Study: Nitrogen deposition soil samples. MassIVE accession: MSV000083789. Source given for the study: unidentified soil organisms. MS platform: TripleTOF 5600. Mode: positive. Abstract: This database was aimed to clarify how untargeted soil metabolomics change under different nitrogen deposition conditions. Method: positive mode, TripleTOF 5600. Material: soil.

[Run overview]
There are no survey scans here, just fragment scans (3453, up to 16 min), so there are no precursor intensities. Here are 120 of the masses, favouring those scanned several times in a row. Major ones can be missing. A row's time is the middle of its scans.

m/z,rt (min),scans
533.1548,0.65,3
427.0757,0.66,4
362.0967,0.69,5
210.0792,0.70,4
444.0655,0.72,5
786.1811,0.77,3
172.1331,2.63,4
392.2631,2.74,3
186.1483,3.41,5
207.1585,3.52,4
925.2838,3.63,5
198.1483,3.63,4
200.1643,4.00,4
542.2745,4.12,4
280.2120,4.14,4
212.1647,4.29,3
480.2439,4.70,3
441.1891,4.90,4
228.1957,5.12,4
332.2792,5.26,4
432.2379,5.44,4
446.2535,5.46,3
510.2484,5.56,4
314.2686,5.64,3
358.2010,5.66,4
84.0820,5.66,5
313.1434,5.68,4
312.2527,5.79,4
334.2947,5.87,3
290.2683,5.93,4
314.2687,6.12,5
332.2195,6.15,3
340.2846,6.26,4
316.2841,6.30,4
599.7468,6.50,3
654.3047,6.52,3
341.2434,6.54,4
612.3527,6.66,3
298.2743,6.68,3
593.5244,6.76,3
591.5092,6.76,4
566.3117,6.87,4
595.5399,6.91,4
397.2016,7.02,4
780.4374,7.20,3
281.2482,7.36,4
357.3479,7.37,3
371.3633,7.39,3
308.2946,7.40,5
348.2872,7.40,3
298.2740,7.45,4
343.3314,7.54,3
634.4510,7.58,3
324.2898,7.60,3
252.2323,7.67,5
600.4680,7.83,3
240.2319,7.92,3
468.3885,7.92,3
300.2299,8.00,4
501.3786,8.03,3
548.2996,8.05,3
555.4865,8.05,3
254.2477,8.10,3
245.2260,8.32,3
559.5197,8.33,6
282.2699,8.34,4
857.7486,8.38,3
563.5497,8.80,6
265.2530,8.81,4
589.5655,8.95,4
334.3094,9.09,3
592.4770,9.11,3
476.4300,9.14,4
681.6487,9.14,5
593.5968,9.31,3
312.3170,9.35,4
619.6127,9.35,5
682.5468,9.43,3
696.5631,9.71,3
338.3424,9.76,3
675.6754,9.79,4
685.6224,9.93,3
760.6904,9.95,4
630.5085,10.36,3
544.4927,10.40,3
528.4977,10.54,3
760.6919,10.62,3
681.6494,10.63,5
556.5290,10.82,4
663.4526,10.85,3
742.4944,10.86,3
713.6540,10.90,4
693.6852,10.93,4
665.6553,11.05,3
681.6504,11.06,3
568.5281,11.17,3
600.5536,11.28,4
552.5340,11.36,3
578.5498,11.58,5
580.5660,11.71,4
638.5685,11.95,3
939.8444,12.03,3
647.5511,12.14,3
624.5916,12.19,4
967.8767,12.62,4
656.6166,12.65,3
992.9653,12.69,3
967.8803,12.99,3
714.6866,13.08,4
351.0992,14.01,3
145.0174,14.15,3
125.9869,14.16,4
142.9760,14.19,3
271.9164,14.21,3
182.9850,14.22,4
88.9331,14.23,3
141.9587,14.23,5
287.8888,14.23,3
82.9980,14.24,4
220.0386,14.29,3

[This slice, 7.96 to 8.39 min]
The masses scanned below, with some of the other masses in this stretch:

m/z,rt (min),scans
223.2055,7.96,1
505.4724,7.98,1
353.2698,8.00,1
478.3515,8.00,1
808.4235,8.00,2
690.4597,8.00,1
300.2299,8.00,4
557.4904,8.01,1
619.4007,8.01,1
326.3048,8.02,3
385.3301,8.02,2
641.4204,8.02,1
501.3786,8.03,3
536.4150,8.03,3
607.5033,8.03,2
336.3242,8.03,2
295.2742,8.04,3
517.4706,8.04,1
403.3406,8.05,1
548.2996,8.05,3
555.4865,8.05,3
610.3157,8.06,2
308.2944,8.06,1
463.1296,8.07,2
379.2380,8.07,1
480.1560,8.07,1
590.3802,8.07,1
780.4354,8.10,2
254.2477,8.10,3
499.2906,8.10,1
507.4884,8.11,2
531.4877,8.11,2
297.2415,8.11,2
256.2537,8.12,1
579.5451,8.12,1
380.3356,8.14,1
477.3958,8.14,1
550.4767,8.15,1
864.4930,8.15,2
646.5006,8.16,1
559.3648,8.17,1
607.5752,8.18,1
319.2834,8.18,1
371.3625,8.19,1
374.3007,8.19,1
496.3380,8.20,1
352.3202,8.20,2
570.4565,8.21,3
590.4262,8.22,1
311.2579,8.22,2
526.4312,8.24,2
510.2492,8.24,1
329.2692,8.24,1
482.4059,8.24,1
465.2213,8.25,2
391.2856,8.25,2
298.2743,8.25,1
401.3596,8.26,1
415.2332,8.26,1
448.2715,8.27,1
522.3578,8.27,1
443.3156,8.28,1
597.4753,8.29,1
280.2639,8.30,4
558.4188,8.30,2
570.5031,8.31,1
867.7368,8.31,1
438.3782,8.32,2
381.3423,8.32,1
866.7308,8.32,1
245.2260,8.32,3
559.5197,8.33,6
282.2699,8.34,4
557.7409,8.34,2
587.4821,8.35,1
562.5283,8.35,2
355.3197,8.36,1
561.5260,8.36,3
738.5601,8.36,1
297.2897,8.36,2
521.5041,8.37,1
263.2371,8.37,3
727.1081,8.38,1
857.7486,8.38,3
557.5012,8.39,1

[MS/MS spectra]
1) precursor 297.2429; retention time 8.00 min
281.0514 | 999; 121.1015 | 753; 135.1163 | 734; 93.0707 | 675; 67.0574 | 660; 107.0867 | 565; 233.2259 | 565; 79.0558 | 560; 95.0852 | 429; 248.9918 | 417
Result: Neutral losses: CH2O2 + H2O to 233.2259. Peaks explained: 233.2259 C17H29+, 135.1163 C10H15+, 121.1015 C9H13+, 93.0707 C7H9+. Composition C18H33O3+; not identified further.

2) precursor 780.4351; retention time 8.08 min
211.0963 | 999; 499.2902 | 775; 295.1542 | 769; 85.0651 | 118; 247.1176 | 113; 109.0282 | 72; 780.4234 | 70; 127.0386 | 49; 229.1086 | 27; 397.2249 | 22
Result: Assigned ions: 499.2902 C26H43O9+, 211.0963 C11H15O4+. Ion C37H66NO16+, likely [M+NH4]+ of C37H62O16; structure open. Confidence 0.96. Class: Saccharolipids.
Ranked candidates for C37H62O16 [M+NH4]+: CC(C)CC(=O)OCC1OC(COC(=O)CC(C)C)(OC2OC(CO)C(O)C(O)C2OC(=O)CC(C)C)C(OC(=O)CC(C)C)C1OC(=O)CC(C)C 0.07; CCC(C)C(=O)OC1C(COC(=O)CC(C)C)OC(COC(=O)CC(C)C)(OC2OC(CO)C(O)C(O)C2OC(=O)CC(C)C)C1OC(=O)CC(C)C 0.05; CCC(C)C(=O)OCC1(OC2OC(CO)C(O)C(O)C2OC(=O)CC(C)C)OC(COC(=O)CC(C)C)C(OC(=O)CC(C)C)C1OC(=O)CC(C)C 0.04; something else 0.84

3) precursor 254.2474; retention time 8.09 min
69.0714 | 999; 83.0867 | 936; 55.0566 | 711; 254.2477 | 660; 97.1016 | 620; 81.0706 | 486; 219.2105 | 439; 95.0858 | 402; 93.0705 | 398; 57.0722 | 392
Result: Neutral losses: H2O + NH3 to 219.2105. Fragment formulas: 219.2105 C16H27+, 97.1016 C7H13+, 95.0858 C7H11+, 93.0705 C7H9+, 81.0706 C6H9+. Composition C16H32NO+; not identified further. Confidence 1.00.

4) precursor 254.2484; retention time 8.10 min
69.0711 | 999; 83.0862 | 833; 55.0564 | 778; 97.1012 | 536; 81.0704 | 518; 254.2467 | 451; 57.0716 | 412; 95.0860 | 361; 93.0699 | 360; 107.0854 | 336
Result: Fragments: 97.1012 C7H13+, 83.0862 C6H11+, 81.0704 C6H9+. Composition C16H32NO+; not identified further. Confidence 1.00.

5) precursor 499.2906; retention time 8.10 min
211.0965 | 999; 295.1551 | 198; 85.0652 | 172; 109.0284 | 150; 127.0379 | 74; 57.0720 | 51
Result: Tentative composition C26H43O9+. Confidence 0.83.
Ranked candidates for C26H44O10 [M+H-H2O]+: CC(C)CC(=O)OCC1OC(O)C(OC(=O)CC(C)C)C(OC(=O)CC(C)C)C1OC(=O)CC(C)C 0.13; CC(C)CC(=O)OCC1OC(OC(=O)CC(C)C)C(OC(=O)CC(C)C)C(OC(=O)CC(C)C)C1O 0.11; CC(C)(C)C(=O)OCC(O)C1OC(OC(=O)C(C)(C)C)C(OC(=O)C(C)(C)C)C1OC(=O)C(C)(C)C 0.11; something else 0.65

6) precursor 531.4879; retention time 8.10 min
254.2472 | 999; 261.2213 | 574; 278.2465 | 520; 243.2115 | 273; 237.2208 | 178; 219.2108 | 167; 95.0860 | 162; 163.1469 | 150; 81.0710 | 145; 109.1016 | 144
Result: Small ions: 109.1016 C8H13+, 95.0860 C7H11+. Ranked ion formulas (unconfirmed): C34H63N2O2+ 0.66. Top candidate: [M+H]+ of C34H62N2O2. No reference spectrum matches.

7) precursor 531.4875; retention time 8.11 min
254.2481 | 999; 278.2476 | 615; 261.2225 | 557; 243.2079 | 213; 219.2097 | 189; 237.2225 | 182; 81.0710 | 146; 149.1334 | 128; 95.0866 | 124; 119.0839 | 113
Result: Small ions: 149.1334 C11H17+. Ranked ion formulas (unconfirmed): C34H63N2O2+ 0.71. Top candidate: [M+H]+ of C34H62N2O2. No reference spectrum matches.

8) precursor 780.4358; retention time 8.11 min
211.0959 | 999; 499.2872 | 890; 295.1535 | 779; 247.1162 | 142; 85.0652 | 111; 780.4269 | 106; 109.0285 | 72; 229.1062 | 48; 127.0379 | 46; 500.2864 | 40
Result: Ion C37H66NO16+, likely [M+NH4]+ of C37H62O16; structure open. Confidence 0.96. Class: Saccharolipids.
Ranked candidates for C37H62O16 [M+NH4]+: CC(C)CC(=O)OCC1OC(COC(=O)CC(C)C)(OC2OC(CO)C(O)C(O)C2OC(=O)CC(C)C)C(OC(=O)CC(C)C)C1OC(=O)CC(C)C 0.07; CCC(C)C(=O)OC1C(COC(=O)CC(C)C)OC(COC(=O)CC(C)C)(OC2OC(CO)C(O)C(O)C2OC(=O)CC(C)C)C1OC(=O)CC(C)C 0.05; CCC(C)C(=O)OCC1(OC2OC(CO)C(O)C(O)C2OC(=O)CC(C)C)OC(COC(=O)CC(C)C)C(OC(=O)CC(C)C)C1OC(=O)CC(C)C 0.04; something else 0.84

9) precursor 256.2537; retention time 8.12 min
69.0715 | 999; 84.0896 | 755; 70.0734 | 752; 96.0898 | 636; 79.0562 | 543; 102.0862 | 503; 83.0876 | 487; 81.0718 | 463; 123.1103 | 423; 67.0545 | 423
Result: No confident formula. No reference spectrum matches.

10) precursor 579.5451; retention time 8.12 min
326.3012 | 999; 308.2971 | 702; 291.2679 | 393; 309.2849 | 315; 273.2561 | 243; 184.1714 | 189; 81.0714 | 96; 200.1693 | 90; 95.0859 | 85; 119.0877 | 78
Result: Small ions: 95.0859 C7H11+. No confident formula. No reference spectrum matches.

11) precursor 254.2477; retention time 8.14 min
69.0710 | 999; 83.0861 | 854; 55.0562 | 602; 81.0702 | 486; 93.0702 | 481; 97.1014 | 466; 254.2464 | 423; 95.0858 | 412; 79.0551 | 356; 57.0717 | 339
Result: Composition C16H32NO+; not identified further. Confidence 1.00.

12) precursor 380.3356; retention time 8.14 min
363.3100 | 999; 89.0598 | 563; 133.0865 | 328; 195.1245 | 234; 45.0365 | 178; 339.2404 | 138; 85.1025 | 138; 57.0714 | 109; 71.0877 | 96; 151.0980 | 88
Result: Neutral losses: NH3 to 363.3100. [M+NH4]+ of C20H42O5; a weak lead is 3,6,9,12-Tetraoxatetracosan-1-ol, CCCCCCCCCCCCOCCOCCOCCOCCO or something close to it. Confidence 0.52. Class: Organooxygen compounds.

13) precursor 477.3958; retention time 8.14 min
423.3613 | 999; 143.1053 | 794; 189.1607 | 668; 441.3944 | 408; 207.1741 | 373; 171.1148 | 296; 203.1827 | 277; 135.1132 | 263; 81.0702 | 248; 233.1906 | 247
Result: Ion C30H53O4+, likely [M+H]+ of C30H52O4; structure open.

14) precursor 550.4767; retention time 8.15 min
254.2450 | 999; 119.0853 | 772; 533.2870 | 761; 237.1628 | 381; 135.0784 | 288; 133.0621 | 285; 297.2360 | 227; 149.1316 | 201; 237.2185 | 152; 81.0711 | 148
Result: Small ions: 149.1316 C11H17+, 119.0853 C9H11+. No confident formula. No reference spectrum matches.

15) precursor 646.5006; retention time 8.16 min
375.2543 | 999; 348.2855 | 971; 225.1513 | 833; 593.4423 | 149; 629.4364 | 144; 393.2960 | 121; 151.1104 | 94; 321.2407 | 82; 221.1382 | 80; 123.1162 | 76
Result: Small ions: 123.1162 C9H15+. No confident formula. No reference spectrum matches.

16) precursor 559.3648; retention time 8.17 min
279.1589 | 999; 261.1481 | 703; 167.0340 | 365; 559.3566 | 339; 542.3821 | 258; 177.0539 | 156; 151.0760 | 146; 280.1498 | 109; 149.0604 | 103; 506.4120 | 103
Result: Tentative composition C33H51O7+. Confidence 0.63.

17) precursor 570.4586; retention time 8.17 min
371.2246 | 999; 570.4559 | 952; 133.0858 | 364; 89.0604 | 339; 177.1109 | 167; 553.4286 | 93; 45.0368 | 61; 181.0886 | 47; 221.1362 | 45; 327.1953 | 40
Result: Ion C29H64NO9+, likely [M+NH4]+ of C29H60O9; structure open.

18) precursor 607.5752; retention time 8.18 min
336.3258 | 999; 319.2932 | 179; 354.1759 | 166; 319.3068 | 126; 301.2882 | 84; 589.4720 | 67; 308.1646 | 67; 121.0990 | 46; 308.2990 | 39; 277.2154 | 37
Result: Ranked ion formulas (unconfirmed): C38H75N2O3+ 0.21. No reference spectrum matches.

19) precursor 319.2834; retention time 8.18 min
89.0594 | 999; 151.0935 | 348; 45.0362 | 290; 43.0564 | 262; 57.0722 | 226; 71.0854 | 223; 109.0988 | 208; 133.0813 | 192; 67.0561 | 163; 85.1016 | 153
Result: Composition C18H39O4+; not identified further. This scan alone may not settle the call.

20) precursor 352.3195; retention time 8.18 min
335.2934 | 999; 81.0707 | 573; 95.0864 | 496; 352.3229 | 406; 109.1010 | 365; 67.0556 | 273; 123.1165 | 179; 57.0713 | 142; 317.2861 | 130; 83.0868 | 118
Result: Ion C22H42NO2+, likely [M+NH4]+ of C22H38O2; structure open. Confidence 0.90. Class: Fatty Acyls.

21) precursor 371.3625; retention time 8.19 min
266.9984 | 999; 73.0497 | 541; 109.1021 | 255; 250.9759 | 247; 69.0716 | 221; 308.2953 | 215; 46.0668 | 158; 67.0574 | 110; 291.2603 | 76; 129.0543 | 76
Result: Likely siloxane background ion. This scan alone may not settle the call. Confidence 0.90.

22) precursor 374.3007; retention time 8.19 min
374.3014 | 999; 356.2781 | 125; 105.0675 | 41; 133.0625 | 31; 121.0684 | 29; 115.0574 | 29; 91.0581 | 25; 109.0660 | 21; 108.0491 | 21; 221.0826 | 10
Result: Tentative composition C22H41NNaO2+. Another ion of the same compound would help confirm this.

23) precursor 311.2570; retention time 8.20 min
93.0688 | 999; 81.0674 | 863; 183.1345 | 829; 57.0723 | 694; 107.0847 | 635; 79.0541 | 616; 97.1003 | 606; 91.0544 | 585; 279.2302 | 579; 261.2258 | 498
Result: Neutral losses: CH4O to 279.2302. Composition C19H35O3+; not identified further. This scan alone may not settle the call.

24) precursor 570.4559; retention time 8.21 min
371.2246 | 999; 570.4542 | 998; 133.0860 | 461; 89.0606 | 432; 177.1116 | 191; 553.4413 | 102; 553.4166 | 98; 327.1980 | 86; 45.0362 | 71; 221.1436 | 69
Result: Tentative composition C29H64NO9+. This scan alone may not settle the call.

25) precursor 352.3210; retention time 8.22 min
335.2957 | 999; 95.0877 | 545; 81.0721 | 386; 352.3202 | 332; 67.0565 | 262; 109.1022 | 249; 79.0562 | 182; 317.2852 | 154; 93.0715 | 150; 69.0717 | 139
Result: Neutral losses: NH3 to 335.2957, H2O + NH3 to 317.2852. Composition C22H42NO2+; not identified further. This scan alone may not settle the call.

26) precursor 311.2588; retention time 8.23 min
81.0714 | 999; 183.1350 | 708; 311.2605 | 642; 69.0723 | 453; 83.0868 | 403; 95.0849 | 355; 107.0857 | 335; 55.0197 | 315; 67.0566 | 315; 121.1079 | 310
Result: Small ions: 107.0857 C8H11+, 95.0849 C7H11+. No confident formula. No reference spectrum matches.

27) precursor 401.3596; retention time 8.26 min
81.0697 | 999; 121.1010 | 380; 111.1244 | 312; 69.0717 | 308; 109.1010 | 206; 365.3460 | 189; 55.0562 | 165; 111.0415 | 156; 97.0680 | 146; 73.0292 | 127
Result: Ion C24H49O4+, likely [M+H]+ of C24H48O4; structure open. This scan alone may not settle the call. Confidence 0.70.
Ranked candidates for C24H48O4 [M+H]+: 14,17-dihydroxytetracosanoic acid, CCCCCCCC(O)CCC(O)CCCCCCCCCCCCC(=O)O 0.04; 10,13-dihydroxytetracosanoic acid, CCCCCCCCCCCC(O)CCC(O)CCCCCCCCC(=O)O 0.04; 15,18-dihydroxytetracosanoic acid, CCCCCCC(O)CCC(O)CCCCCCCCCCCCCC(=O)O 0.03; 11,14-dihydroxytetracosanoic acid, CCCCCCCCCCC(O)CCC(O)CCCCCCCCCC(=O)O 0.03; something else 0.86

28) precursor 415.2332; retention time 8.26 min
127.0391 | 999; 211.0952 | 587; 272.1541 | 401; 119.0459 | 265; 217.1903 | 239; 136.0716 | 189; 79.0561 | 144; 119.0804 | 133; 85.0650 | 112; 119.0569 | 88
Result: Small ions: 119.0804 C4H11N2O2+. Ranked ion formulas (unconfirmed): C22H31N4O4+ 0.22. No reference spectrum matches.

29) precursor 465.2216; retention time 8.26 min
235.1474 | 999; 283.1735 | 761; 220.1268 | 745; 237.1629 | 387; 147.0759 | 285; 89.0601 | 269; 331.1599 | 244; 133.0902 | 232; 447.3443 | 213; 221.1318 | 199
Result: Small ions: 147.0759 C5H11N2O3+, 89.0601 C4H9O2+. Possible markers: 89.0601 (polyethylene glycol unit). No confident formula. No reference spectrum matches.

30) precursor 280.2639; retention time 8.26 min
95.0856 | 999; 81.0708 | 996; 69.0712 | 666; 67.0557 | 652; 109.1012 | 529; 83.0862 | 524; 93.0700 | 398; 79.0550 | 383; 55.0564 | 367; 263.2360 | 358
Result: A weak lead: FA 18:2 amide, C18H33NO, [M+H]+. Confidence 0.66.

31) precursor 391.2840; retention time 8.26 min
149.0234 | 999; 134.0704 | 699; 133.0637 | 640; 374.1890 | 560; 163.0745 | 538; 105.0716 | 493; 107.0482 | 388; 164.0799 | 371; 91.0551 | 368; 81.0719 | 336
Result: Tentative composition C24H39O4+.

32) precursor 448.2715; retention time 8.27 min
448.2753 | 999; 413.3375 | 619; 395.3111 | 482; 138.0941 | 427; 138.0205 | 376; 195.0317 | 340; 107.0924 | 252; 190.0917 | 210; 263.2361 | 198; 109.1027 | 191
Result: No confident formula. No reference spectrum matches.

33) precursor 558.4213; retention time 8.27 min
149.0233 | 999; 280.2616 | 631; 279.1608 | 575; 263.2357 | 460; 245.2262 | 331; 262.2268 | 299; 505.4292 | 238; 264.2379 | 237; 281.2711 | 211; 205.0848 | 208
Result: No confident formula. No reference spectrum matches.

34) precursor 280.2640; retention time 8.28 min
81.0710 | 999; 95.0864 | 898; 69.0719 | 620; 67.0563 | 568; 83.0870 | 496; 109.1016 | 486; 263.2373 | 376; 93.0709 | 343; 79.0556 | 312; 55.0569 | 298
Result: Neutral losses: NH3 to 263.2373. Peaks explained: 263.2373 C18H31O+, 109.1016 C8H13+, 95.0864 C7H11+, 93.0709 C7H9+. Composition C18H34NO+; not identified further. Confidence 1.00. Class: Fatty Acyls.

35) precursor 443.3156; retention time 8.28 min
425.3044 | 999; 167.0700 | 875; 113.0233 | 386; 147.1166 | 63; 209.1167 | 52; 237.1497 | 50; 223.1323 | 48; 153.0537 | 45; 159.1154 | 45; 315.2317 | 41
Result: Fragment formulas: 425.3044 C28H41O3+, 237.1497 C14H21O3+, 209.1167 C12H17O3+, 167.0700 C9H11O3+, 147.1166 C11H15+, 113.0233 C5H5O3+. Composition C28H43O4+; not identified further. Confidence 1.00. Class: Prenol lipids.

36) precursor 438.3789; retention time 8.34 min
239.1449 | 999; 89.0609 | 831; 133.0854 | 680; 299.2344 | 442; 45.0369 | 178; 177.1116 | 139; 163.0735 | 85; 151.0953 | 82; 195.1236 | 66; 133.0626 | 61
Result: Composition C23H52NO6+; not identified further. This scan alone may not settle the call.

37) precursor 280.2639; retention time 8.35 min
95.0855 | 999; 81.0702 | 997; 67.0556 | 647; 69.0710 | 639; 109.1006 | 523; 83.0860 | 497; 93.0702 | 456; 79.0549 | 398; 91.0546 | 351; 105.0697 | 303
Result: A weak lead: FA 18:2 amide, C18H33NO, [M+H]+. Confidence 0.66.

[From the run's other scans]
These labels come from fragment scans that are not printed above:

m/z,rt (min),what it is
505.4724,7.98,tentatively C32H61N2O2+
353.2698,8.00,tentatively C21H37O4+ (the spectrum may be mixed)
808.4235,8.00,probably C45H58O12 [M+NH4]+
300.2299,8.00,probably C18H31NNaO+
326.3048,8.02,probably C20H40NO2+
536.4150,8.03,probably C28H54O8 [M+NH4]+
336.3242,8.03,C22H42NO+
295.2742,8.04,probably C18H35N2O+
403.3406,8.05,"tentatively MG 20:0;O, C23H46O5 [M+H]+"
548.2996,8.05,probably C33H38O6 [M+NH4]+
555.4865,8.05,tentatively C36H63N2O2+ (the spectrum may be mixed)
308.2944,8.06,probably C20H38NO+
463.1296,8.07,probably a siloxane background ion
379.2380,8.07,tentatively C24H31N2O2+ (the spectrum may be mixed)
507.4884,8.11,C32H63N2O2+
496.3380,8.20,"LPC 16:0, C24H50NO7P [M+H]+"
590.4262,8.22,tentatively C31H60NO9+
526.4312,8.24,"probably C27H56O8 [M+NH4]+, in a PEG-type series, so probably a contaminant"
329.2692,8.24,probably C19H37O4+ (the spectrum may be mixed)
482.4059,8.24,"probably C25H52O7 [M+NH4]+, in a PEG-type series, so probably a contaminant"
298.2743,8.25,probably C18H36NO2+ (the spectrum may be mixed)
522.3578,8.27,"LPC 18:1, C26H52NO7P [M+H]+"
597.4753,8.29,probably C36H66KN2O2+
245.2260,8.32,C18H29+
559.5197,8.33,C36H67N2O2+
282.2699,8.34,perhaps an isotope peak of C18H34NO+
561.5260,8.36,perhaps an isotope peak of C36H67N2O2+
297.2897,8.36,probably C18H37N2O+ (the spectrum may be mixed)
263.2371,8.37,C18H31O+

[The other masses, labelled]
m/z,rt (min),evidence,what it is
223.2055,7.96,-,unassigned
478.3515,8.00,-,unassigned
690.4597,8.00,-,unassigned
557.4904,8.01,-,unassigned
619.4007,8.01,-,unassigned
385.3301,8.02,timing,probably [M+H-H2O]+ of the molecule that gives 403.3406 (tentatively MG 20:0;O)
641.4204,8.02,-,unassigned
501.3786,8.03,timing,probably [M+H-H2O]+ of the molecule that gives 536.4150 (C28H54O8)
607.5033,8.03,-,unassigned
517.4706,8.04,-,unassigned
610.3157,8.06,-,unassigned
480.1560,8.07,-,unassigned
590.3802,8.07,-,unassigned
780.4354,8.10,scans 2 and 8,probably C37H62O16 [M+NH4]+
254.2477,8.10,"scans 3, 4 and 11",C16H32NO+
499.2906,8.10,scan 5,tentatively C26H43O9+
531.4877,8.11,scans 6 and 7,unassigned
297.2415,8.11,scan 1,probably C18H33O3+
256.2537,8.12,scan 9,unassigned
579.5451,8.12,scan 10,unassigned
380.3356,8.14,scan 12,"tentatively 3,6,9,12-Tetraoxatetracosan-1-ol or an isomer, C20H42O5 [M+NH4]+, usually a lab contaminant"
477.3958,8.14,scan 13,probably C30H52O4 [M+H]+
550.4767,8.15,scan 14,unassigned
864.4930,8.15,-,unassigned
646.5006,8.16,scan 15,unassigned
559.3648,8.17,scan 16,tentatively C33H51O7+
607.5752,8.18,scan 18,unassigned
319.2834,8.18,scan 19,probably C18H39O4+
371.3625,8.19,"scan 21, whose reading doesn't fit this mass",unassigned
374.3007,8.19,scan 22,tentatively C22H41NNaO2+
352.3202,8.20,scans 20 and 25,probably C22H38O2 [M+NH4]+
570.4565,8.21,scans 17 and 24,"probably C29H60O9 [M+NH4]+, in a PEG-type series, so probably a contaminant"
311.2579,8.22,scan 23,probably C19H35O3+
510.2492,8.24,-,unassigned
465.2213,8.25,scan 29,unassigned
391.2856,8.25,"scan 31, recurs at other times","tentatively C24H39O4+ (perhaps background, or a peak's tail)"
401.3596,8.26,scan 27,probably C24H48O4 [M+H]+
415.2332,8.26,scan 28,unassigned
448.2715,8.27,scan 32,unassigned
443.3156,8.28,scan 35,C28H43O4+
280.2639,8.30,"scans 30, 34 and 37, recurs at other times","tentatively FA 18:2 amide, C18H33NO [M+H]+ (perhaps background, or a peak's tail)"
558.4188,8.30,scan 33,unassigned
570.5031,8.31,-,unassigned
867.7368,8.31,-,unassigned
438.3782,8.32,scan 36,"probably C23H52NO6+, in a PEG-type series, so probably a contaminant"
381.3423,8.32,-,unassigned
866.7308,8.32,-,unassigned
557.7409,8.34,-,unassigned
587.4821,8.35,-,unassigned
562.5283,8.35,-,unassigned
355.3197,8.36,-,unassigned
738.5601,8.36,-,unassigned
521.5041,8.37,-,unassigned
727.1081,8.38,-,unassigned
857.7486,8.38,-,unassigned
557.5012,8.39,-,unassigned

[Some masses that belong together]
- At 8.03 min, 2 masses probably come from one molecule, C28H54O8: 536.4150 [M+NH4]+ and 501.3786 [M+H-H2O]+.
- At 8.05 min, 2 masses probably come from one molecule, tentatively MG 20:0;O (C23H46O5): 403.3406 [M+H]+ and 385.3301 [M+H-H2O]+.